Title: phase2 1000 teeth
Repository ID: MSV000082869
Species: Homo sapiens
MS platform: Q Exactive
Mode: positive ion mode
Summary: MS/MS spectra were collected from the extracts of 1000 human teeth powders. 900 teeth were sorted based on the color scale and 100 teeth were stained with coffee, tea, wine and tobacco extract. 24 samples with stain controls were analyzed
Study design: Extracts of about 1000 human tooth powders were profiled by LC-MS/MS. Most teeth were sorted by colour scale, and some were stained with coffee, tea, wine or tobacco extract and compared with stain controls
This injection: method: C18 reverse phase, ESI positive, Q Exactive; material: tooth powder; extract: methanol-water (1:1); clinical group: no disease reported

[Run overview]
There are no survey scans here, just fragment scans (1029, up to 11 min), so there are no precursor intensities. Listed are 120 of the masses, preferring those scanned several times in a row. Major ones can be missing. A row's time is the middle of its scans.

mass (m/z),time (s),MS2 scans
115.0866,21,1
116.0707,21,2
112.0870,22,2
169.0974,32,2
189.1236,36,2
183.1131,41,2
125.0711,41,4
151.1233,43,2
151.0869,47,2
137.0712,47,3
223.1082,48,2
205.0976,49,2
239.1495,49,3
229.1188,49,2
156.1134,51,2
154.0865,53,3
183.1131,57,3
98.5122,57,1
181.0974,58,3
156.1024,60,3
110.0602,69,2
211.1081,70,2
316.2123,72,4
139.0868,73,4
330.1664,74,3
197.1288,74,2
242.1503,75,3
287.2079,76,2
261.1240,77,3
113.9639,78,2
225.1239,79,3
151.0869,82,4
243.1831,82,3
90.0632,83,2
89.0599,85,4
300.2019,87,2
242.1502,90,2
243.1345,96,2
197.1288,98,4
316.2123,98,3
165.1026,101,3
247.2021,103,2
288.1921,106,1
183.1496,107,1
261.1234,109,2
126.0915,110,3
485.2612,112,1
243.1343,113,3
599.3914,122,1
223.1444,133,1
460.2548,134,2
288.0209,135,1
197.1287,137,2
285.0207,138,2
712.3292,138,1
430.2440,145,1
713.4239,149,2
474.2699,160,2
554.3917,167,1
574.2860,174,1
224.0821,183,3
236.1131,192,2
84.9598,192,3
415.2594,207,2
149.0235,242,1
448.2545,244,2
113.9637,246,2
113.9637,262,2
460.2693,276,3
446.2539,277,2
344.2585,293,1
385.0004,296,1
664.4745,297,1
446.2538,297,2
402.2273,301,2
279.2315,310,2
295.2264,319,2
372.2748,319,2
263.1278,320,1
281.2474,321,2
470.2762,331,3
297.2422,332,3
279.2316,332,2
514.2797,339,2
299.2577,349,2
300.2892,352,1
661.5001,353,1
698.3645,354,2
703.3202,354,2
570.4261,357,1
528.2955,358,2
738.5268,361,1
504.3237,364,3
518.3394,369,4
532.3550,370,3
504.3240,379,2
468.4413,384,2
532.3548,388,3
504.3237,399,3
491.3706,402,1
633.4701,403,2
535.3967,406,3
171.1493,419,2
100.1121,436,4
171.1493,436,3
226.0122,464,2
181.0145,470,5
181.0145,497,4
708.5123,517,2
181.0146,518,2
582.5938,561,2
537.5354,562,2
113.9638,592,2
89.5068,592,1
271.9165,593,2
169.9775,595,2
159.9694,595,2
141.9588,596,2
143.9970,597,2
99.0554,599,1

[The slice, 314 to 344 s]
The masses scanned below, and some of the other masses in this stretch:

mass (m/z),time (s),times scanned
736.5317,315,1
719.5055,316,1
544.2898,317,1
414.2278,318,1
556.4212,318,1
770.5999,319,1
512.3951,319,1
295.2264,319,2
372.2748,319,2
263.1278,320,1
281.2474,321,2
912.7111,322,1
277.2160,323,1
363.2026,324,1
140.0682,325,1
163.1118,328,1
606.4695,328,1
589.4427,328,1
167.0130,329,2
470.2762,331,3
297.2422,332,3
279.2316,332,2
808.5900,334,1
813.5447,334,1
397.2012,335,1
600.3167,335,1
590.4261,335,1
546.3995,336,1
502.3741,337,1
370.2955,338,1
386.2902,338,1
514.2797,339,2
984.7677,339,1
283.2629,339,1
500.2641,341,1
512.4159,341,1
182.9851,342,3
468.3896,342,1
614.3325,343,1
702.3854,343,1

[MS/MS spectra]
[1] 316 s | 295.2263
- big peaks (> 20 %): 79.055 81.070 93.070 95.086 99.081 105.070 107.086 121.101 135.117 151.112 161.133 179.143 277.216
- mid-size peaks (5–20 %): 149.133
Ion C18H31O3+, likely [M+H]+ of C18H30O3; structure open.
Peaks:
  79.055: C6H7+
  81.070: C6H9+
  93.070: C7H9+
  95.086: C7H11+
  99.081: C6H11O+
  105.070: C8H9+
  107.086: C8H11+
  121.101: C9H13+
  135.117: C10H15+
  149.133: C11H17+
  151.112: C10H15O+
  161.133: C12H17+
  179.143: C12H19O+
  277.216: C18H29O2+ (H2O lost)

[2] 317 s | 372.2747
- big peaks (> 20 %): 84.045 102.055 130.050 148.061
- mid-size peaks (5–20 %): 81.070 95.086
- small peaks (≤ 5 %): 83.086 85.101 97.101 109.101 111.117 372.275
Ion C20H38NO5+, likely [M+H]+ of C20H37NO5; structure open. Class: Carboxylic acids and derivatives.
Ranked candidates for C20H37NO5 [M+H]+:
  2-(pentadecanoylamino)pentanedioic acid, CCCCCCCCCCCCCCC(=O)NC(CCC(=O)O)C(=O)O (in silico), p=0.10
  not listed, p=0.90
Peaks:
  81.070: C6H9+
  84.045: C4H6NO+
  95.086: C7H11+
  102.055: C4H8NO2+
  130.050: C5H8NO3+
  148.061: C5H10NO4+
  372.275: C20H38NO5+ (precursor)

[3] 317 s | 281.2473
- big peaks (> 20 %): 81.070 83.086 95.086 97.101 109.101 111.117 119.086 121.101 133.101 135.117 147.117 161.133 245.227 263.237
Ion formula C18H33O2+; adduct and structure open. Class: Fatty Acyls.
Peaks:
  81.070: C6H9+
  83.086: C6H11+
  95.086: C7H11+
  97.101: C7H13+
  109.101: C8H13+
  111.117: C8H15+
  119.086: C9H11+
  121.101: C9H13+
  133.101: C10H13+
  135.117: C10H15+
  147.117: C11H15+
  245.227: C18H29+ (2 H2O lost)
  263.237: C18H31O+ (H2O lost)

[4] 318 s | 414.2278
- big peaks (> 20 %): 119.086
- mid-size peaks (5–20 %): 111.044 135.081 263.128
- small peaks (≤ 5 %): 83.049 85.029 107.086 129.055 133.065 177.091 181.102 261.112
Ion formula C24H32NO5+; adduct and structure open.
Peaks:
  83.049: C5H7O+
  107.086: C8H11+
  111.044: C6H7O2+
  119.086: C9H11+
  135.081: C9H11O+
  263.128: C15H19O4+

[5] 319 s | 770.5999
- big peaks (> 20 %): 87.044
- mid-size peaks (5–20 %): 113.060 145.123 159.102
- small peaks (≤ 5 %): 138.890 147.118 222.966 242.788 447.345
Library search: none. No formula scored well. Fragments with one fitting formula: 159.102 C8H15O3+, 113.060 C6H9O2+, 87.044 C4H7O2+.

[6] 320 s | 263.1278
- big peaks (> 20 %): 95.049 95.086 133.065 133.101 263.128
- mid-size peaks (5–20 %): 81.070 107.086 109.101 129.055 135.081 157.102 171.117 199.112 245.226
Ion formula C15H19O4+; adduct and structure open.
Peaks:
  81.070: C6H9+
  95.049: C6H7O+
  95.086: C7H11+
  107.086: C8H11+
  109.101: C8H13+
  129.055: C6H9O3+
  133.065: C9H9O+
  133.101: C10H13+
  135.081: C9H11O+
  157.102: C12H13+
  171.117: C13H15+ (C2H4O4 lost)
  199.112: C14H15O+ (CH2O2 + H2O lost)
  263.128: C15H19O4+ (precursor)

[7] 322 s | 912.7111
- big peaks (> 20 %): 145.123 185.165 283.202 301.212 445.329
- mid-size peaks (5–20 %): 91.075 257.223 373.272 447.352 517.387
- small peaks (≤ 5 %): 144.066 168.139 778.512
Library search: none. No formula scored well. Fragments with one fitting formula: 145.123 C8H17O2+, 91.075 C4H11O2+.

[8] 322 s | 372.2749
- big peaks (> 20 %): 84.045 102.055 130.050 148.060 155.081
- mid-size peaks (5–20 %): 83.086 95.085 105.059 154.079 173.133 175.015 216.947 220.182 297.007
Ion C20H38NO5+, likely [M+H]+ of C20H37NO5; structure open. Class: Carboxylic acids and derivatives.
Peaks:
  83.086: C6H11+
  84.045: C4H6NO+
  95.085: C7H11+
  102.055: C4H8NO2+
  130.050: C5H8NO3+
  148.060: C5H10NO4+
  154.079: C12H10+•
  173.133: C13H17+

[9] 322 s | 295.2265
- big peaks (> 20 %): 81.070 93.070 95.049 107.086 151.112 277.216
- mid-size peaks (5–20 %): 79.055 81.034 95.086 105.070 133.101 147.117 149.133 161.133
Tentatively the lipid FA 18:3;O (C18H30O3, [M+H]+).
Peaks:
  79.055: C6H7+
  81.034: C5H5O+
  81.070: C6H9+
  93.070: C7H9+
  95.049: C6H7O+
  95.086: C7H11+
  105.070: C8H9+
  107.086: C8H11+
  133.101: C10H13+
  147.117: C11H15+
  149.133: C11H17+
  151.112: C10H15O+
  161.133: C12H17+
  277.216: C18H29O2+ (H2O lost)

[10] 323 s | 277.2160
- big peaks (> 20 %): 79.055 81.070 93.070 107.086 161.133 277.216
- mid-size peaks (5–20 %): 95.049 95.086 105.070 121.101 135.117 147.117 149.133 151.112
Comes out with scan 9, and together they fit one molecule, C18H30O3, as [M+H]+ there and [M+H-H2O]+ here. The ion is then C18H29O2+.
Peaks:
  79.055: C6H7+
  81.070: C6H9+
  93.070: C7H9+
  95.049: C6H7O+
  95.086: C7H11+
  105.070: C8H9+
  107.086: C8H11+
  121.101: C9H13+
  135.117: C10H15+
  147.117: C11H15+
  149.133: C11H17+
  151.112: C10H15O+
  161.133: C12H17+
  277.216: C18H29O2+ (precursor)

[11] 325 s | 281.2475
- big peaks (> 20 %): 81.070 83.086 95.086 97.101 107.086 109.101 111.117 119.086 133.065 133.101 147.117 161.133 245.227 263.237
Ion C18H33O2+, likely [M+H]+ of C18H32O2; structure open. Class: Fatty Acyls.
Peaks:
  81.070: C6H9+
  83.086: C6H11+
  95.086: C7H11+
  97.101: C7H13+
  107.086: C8H11+
  109.101: C8H13+
  111.117: C8H15+
  119.086: C9H11+
  133.101: C10H13+
  147.117: C11H15+
  245.227: C18H29+ (2 H2O lost)
  263.237: C18H31O+ (H2O lost)

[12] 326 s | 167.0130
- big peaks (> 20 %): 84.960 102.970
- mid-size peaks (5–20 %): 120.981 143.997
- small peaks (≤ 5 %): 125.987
Likely inorganic or metal-containing ion.

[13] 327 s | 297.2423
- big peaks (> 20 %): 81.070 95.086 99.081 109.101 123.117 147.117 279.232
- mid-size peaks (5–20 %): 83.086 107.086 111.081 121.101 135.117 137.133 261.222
Ion formula C18H33O3+; adduct and structure open.
Peaks:
  81.070: C6H9+
  83.086: C6H11+
  95.086: C7H11+
  99.081: C6H11O+
  107.086: C8H11+
  109.101: C8H13+
  111.081: C7H11O+
  121.101: C9H13+
  123.117: C9H15+
  135.117: C10H15+
  137.133: C10H17+
  147.117: C11H15+
  261.222: C18H29O+ (2 H2O lost)
  279.232: C18H31O2+ (H2O lost)

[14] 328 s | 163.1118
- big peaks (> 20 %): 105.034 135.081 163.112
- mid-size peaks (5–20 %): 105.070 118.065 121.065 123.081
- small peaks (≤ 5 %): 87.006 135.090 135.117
Ion formula C11H15O+; adduct and structure open.
Peaks:
  105.034: C7H5O+ (C4H10 lost)
  105.070: C8H9+ (C3H6O lost)
  121.065: C8H9O+ (C3H6 lost)
  123.081: C8H11O+ (C3H4 lost)
  135.081: C9H11O+ (C2H4 lost)
  135.117: C10H15+ (CO lost)
  163.112: C11H15O+ (precursor)

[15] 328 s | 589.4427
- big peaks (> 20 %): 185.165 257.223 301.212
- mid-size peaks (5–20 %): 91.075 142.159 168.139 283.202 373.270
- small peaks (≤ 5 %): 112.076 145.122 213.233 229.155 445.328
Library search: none. Tentative formulas, best first: C31H61N2O8+ 0.41. Fragments with one fitting formula: 142.159 C9H20N+, 91.075 C4H11O2+.

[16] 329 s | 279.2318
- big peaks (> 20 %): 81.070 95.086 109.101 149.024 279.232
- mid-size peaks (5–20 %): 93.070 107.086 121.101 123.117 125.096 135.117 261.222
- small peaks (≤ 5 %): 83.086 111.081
Ion formula C18H31O2+; adduct and structure open. Class: Fatty Acyls.
Peaks:
  81.070: C6H9+
  83.086: C6H11+
  93.070: C7H9+
  95.086: C7H11+
  107.086: C8H11+
  109.101: C8H13+
  111.081: C7H11O+
  121.101: C9H13+
  123.117: C9H15+
  125.096: C8H13O+
  135.117: C10H15+
  261.222: C18H29O+ (H2O lost)
  279.232: C18H31O2+ (precursor)

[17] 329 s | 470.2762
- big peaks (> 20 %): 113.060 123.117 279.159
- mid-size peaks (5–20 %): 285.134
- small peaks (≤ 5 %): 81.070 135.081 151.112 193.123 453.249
Ion C24H40NO8+, likely [M+NH4]+ of C24H36O8; structure open.
Peaks:
  113.060: C6H9O2+
  123.117: C9H15+
  135.081: C9H11O+
  151.112: C10H15O+
  193.123: C12H17O2+
  279.159: C16H23O4+
  285.134: C14H21O6+

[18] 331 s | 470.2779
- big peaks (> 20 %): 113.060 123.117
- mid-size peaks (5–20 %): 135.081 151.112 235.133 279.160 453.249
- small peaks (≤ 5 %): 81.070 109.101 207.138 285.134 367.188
Ion C24H40NO8+, likely [M+NH4]+ of C24H36O8; structure open.
Peaks:
  81.070: C6H9+
  113.060: C6H9O2+
  123.117: C9H15+
  135.081: C9H11O+
  151.112: C10H15O+
  235.133: C14H19O3+
  279.160: C16H23O4+
  453.249: C24H37O8+ (NH3 lost)

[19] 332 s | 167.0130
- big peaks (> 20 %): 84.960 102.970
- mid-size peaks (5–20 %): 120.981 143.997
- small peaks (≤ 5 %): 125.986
Likely inorganic or metal-containing ion.

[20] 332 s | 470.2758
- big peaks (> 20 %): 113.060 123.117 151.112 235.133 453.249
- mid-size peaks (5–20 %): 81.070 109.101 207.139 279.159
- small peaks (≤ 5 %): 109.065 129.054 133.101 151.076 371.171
Ion C24H40NO8+, likely [M+NH4]+ of C24H36O8; structure open.
Peaks:
  81.070: C6H9+
  109.101: C8H13+
  113.060: C6H9O2+
  123.117: C9H15+
  151.112: C10H15O+
  207.139: C13H19O2+
  235.133: C14H19O3+
  279.159: C16H23O4+
  453.249: C24H37O8+ (NH3 lost)

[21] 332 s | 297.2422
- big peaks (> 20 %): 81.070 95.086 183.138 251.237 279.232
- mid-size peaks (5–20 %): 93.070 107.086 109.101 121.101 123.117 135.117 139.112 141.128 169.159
Ion formula C18H33O3+; adduct and structure open.
Peaks:
  81.070: C6H9+
  93.070: C7H9+
  95.086: C7H11+
  107.086: C8H11+
  109.101: C8H13+
  121.101: C9H13+
  123.117: C9H15+
  135.117: C10H15+
  139.112: C9H15O+
  141.128: C9H17O+
  169.159: C11H21O+
  183.138: C11H19O2+
  251.237: C17H31O+ (CH2O2 lost)
  279.232: C18H31O2+ (H2O lost)

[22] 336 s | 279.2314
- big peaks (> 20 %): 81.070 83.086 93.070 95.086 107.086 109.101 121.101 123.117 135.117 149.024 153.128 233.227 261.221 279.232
Ion formula C18H31O2+; adduct and structure open. Class: Fatty Acyls.
Peaks:
  81.070: C6H9+
  83.086: C6H11+
  93.070: C7H9+
  95.086: C7H11+
  107.086: C8H11+
  109.101: C8H13+
  121.101: C9H13+
  123.117: C9H15+
  135.117: C10H15+
  153.128: C10H17O+
  233.227: C17H29+ (CH2O2 lost)
  261.221: C18H29O+ (H2O lost)
  279.232: C18H31O2+ (precursor)

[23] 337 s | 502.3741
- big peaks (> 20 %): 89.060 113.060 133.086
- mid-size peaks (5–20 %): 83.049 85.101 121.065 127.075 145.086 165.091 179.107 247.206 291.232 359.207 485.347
Ion C27H52NO7+, likely [M+NH4]+ of C27H48O7; structure open.
Ranked candidates for C27H48O7 [M+NH4]+:
  CCCCCCCCCc1ccc(OCCOCCOCCOCCOCCOCCO)cc1, p=0.05
  CCCCCCC(C)(C)c1ccc(OCCOCCOCCOCCOCCOCCO)cc1, p=0.04
  CCCCCCCCCc1ccccc1OCCOCCOCCOCCOCCOCCO, p=0.03
  not listed, p=0.88
Peaks:
  83.049: C5H7O+
  85.101: C6H13+
  113.060: C6H9O2+
  121.065: C8H9O+
  127.075: C7H11O2+
  145.086: C7H13O3+
  165.091: C10H13O2+
  179.107: C11H15O2+
  247.206: C17H27O+
  359.207: C18H31O7+
  485.347: C27H49O7+ (NH3 lost)

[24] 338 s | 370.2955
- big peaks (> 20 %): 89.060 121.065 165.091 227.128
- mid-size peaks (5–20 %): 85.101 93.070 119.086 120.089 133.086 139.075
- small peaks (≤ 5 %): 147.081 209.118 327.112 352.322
Ion C21H40NO4+, likely [M+NH4]+ of C21H36O4; structure open. Class: Phenol ethers.
Ranked candidates for C21H36O4 [M+NH4]+:
  CCCCCCC(C)(C)c1ccc(OCCOCCOCCO)cc1, p=0.29
  not listed, p=0.71
Peaks:
  85.101: C6H13+
  93.070: C7H9+
  119.086: C9H11+
  121.065: C8H9O+
  139.075: C8H11O2+
  165.091: C10H13O2+
  227.128: C12H19O4+

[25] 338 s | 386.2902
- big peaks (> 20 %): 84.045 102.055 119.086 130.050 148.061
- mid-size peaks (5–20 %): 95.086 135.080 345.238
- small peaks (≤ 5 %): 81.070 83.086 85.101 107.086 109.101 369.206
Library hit: CCCCCCCCCCCCCCCC(=O)NC(CCC(=O)O)C(=O)O; C21H39NO5; [M+H]+. The spectrum does not place double bonds or branches.
Peaks:
  81.070: C6H9+
  83.086: C6H11+
  84.045: C4H6NO+
  85.101: C6H13+
  95.086: C7H11+
  102.055: C4H8NO2+
  109.101: C8H13+
  130.050: C5H8NO3+
  148.061: C5H10NO4+

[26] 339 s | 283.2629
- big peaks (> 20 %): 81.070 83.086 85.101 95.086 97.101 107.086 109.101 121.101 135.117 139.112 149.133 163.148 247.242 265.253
Ion formula C18H35O2+; adduct and structure open.
Peaks:
  81.070: C6H9+
  83.086: C6H11+
  85.101: C6H13+
  95.086: C7H11+
  97.101: C7H13+
  107.086: C8H11+
  109.101: C8H13+
  121.101: C9H13+
  135.117: C10H15+
  139.112: C9H15O+
  149.133: C11H17+
  247.242: C18H31+ (2 H2O lost)
  265.253: C18H33O+ (H2O lost)

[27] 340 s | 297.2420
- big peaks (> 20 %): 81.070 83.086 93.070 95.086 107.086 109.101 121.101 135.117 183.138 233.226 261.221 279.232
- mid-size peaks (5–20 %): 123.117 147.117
Ion formula C18H33O3+; adduct and structure open.
Peaks:
  81.070: C6H9+
  83.086: C6H11+
  93.070: C7H9+
  95.086: C7H11+
  107.086: C8H11+
  109.101: C8H13+
  121.101: C9H13+
  123.117: C9H15+
  135.117: C10H15+
  147.117: C11H15+
  183.138: C11H19O2+
  233.226: C17H29+ (CH2O2 + H2O lost)
  261.221: C18H29O+ (2 H2O lost)
  279.232: C18H31O2+ (H2O lost)

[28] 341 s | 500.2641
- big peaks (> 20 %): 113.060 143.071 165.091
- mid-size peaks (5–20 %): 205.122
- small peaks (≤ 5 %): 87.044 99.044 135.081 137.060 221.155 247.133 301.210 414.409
Ion C28H38NO7+, likely [M+NH4]+ of C28H34O7; structure open. Class: Benzene and substituted derivatives.
Ranked candidates for C28H34O7 [M+NH4]+:
  C=C(C)C(=O)OCCOc1ccc(C(C)(C)c2ccc(OCC(O)COC(=O)C(=C)C)cc2)cc1, p=0.14
  C=C(C)C(=O)OCCOc1ccc(C(C)(C)c2ccc(OCCOC(=O)C(=C)COC)cc2)cc1 (in silico), p=0.06
  not listed, p=0.80
Peaks:
  113.060: C6H9O2+
  143.071: C7H11O3+
  165.091: C10H13O2+
  205.122: C13H17O2+
  247.133: C15H19O3+

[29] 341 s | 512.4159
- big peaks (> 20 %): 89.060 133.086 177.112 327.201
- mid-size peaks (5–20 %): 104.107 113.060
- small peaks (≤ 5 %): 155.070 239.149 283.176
Ion C26H58NO8+, likely [M+NH4]+ of C26H54O8; structure open. Class: Organooxygen compounds.
Peaks:
  89.060: C4H9O2+
  113.060: C6H9O2+
  133.086: C6H13O3+
  177.112: C8H17O4+
  327.201: C14H31O8+

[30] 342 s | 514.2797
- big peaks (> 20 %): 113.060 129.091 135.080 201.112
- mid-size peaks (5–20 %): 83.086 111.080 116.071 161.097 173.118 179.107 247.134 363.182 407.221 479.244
Likely C=C(C)C(=O)OCCOCCOc1ccc(C(C)(C)c2ccc(OCCOC(=O)C(=C)C)cc2)cc1 or a close isomer (C29H36O7, [M+NH4]+). Class: Benzene and substituted derivatives.
Ranked candidates for C29H36O7 [M+NH4]+:
  C=C(C)C(=O)OCCOCCOc1ccc(C(C)(C)c2ccc(OCCOC(=O)C(=C)C)cc2)cc1, p=0.43
  C=C(C)C(=O)OCCOCCOc1ccc(C(C)(C)c2ccc(OCC(O)C(=O)C(=C)C)cc2)cc1, p=0.13
  C=C(C)C(=O)OCCOc1ccc(C(C)(C)c2ccc(OCCOCC(O)C(=O)C(=C)C)cc2)cc1, p=0.04
  not listed, p=0.40
Peaks:
  83.086: C6H11+
  111.080: C7H11O+
  113.060: C6H9O2+
  129.091: C7H13O2+
  135.080: C9H11O+
  161.097: C11H13O+
  173.118: C9H17O3+
  179.107: C11H15O2+
  201.112: C10H17O4+
  247.134: C15H19O3+
  363.182: C20H27O6+
  407.221: C26H31O4+
  479.244: C29H35O6+ (H2O + NH3 lost)

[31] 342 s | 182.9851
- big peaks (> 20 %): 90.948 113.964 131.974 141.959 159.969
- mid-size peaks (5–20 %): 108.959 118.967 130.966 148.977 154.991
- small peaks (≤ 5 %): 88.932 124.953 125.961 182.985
Probably not a sample metabolite as such: iron adduct ion, FeC5H7N2O2+.

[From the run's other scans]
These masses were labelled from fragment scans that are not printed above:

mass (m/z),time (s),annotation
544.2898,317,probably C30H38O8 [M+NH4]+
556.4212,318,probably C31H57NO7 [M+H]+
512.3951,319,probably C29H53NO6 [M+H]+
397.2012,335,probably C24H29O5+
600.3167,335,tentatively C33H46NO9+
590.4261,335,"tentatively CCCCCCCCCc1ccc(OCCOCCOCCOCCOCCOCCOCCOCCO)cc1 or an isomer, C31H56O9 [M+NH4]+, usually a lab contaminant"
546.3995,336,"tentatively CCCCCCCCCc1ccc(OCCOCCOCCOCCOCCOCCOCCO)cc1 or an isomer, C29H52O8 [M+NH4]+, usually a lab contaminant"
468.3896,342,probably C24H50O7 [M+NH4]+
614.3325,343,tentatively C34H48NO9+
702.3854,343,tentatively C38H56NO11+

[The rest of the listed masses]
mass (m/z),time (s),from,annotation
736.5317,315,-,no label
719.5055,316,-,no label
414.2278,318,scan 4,C24H32NO5+
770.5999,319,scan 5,no label
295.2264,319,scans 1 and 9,"tentatively FA 18:3;O, C18H30O3 [M+H]+"
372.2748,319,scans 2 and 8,probably C20H37NO5 [M+H]+
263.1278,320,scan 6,C15H19O4+
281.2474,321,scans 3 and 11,probably C18H32O2 [M+H]+
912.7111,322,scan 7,no label
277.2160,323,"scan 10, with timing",probably [M+H-H2O]+ of the molecule that gives 295.2264 (tentatively FA 18:3;O)
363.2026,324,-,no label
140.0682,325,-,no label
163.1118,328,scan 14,C11H15O+
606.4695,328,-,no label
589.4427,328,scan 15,no label
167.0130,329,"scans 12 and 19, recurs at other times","probably an inorganic or metal-containing ion (perhaps background, or a peak's tail)"
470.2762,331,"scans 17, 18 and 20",probably C24H36O8 [M+NH4]+
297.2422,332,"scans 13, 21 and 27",C18H33O3+
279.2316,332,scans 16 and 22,C18H31O2+
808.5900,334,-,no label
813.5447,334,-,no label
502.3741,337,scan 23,probably C27H48O7 [M+NH4]+
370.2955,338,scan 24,probably C21H36O4 [M+NH4]+
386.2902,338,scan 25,"putatively CCCCCCCCCCCCCCCC(=O)NC(CCC(=O)O)C(=O)O or an isomer, C21H39NO5 [M+H]+"
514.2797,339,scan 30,"likely C=C(C)C(=O)OCCOCCOc1ccc(C(C)(C)c2ccc(OCCOC(=O)C(=C)C)cc2)cc1 or an isomer, C29H36O7 [M+NH4]+, usually a lab contaminant"
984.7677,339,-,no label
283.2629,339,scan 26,C18H35O2+
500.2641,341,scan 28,probably C28H34O7 [M+NH4]+
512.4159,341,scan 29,probably C26H54O8 [M+NH4]+
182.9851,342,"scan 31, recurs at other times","probably an iron adduct ion (perhaps background, or a peak's tail)"

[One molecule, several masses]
- At 319 s, 2 masses probably come from one molecule, tentatively FA 18:3;O (C18H30O3): 295.2264 [M+H]+ and 277.2160 [M+H-H2O]+.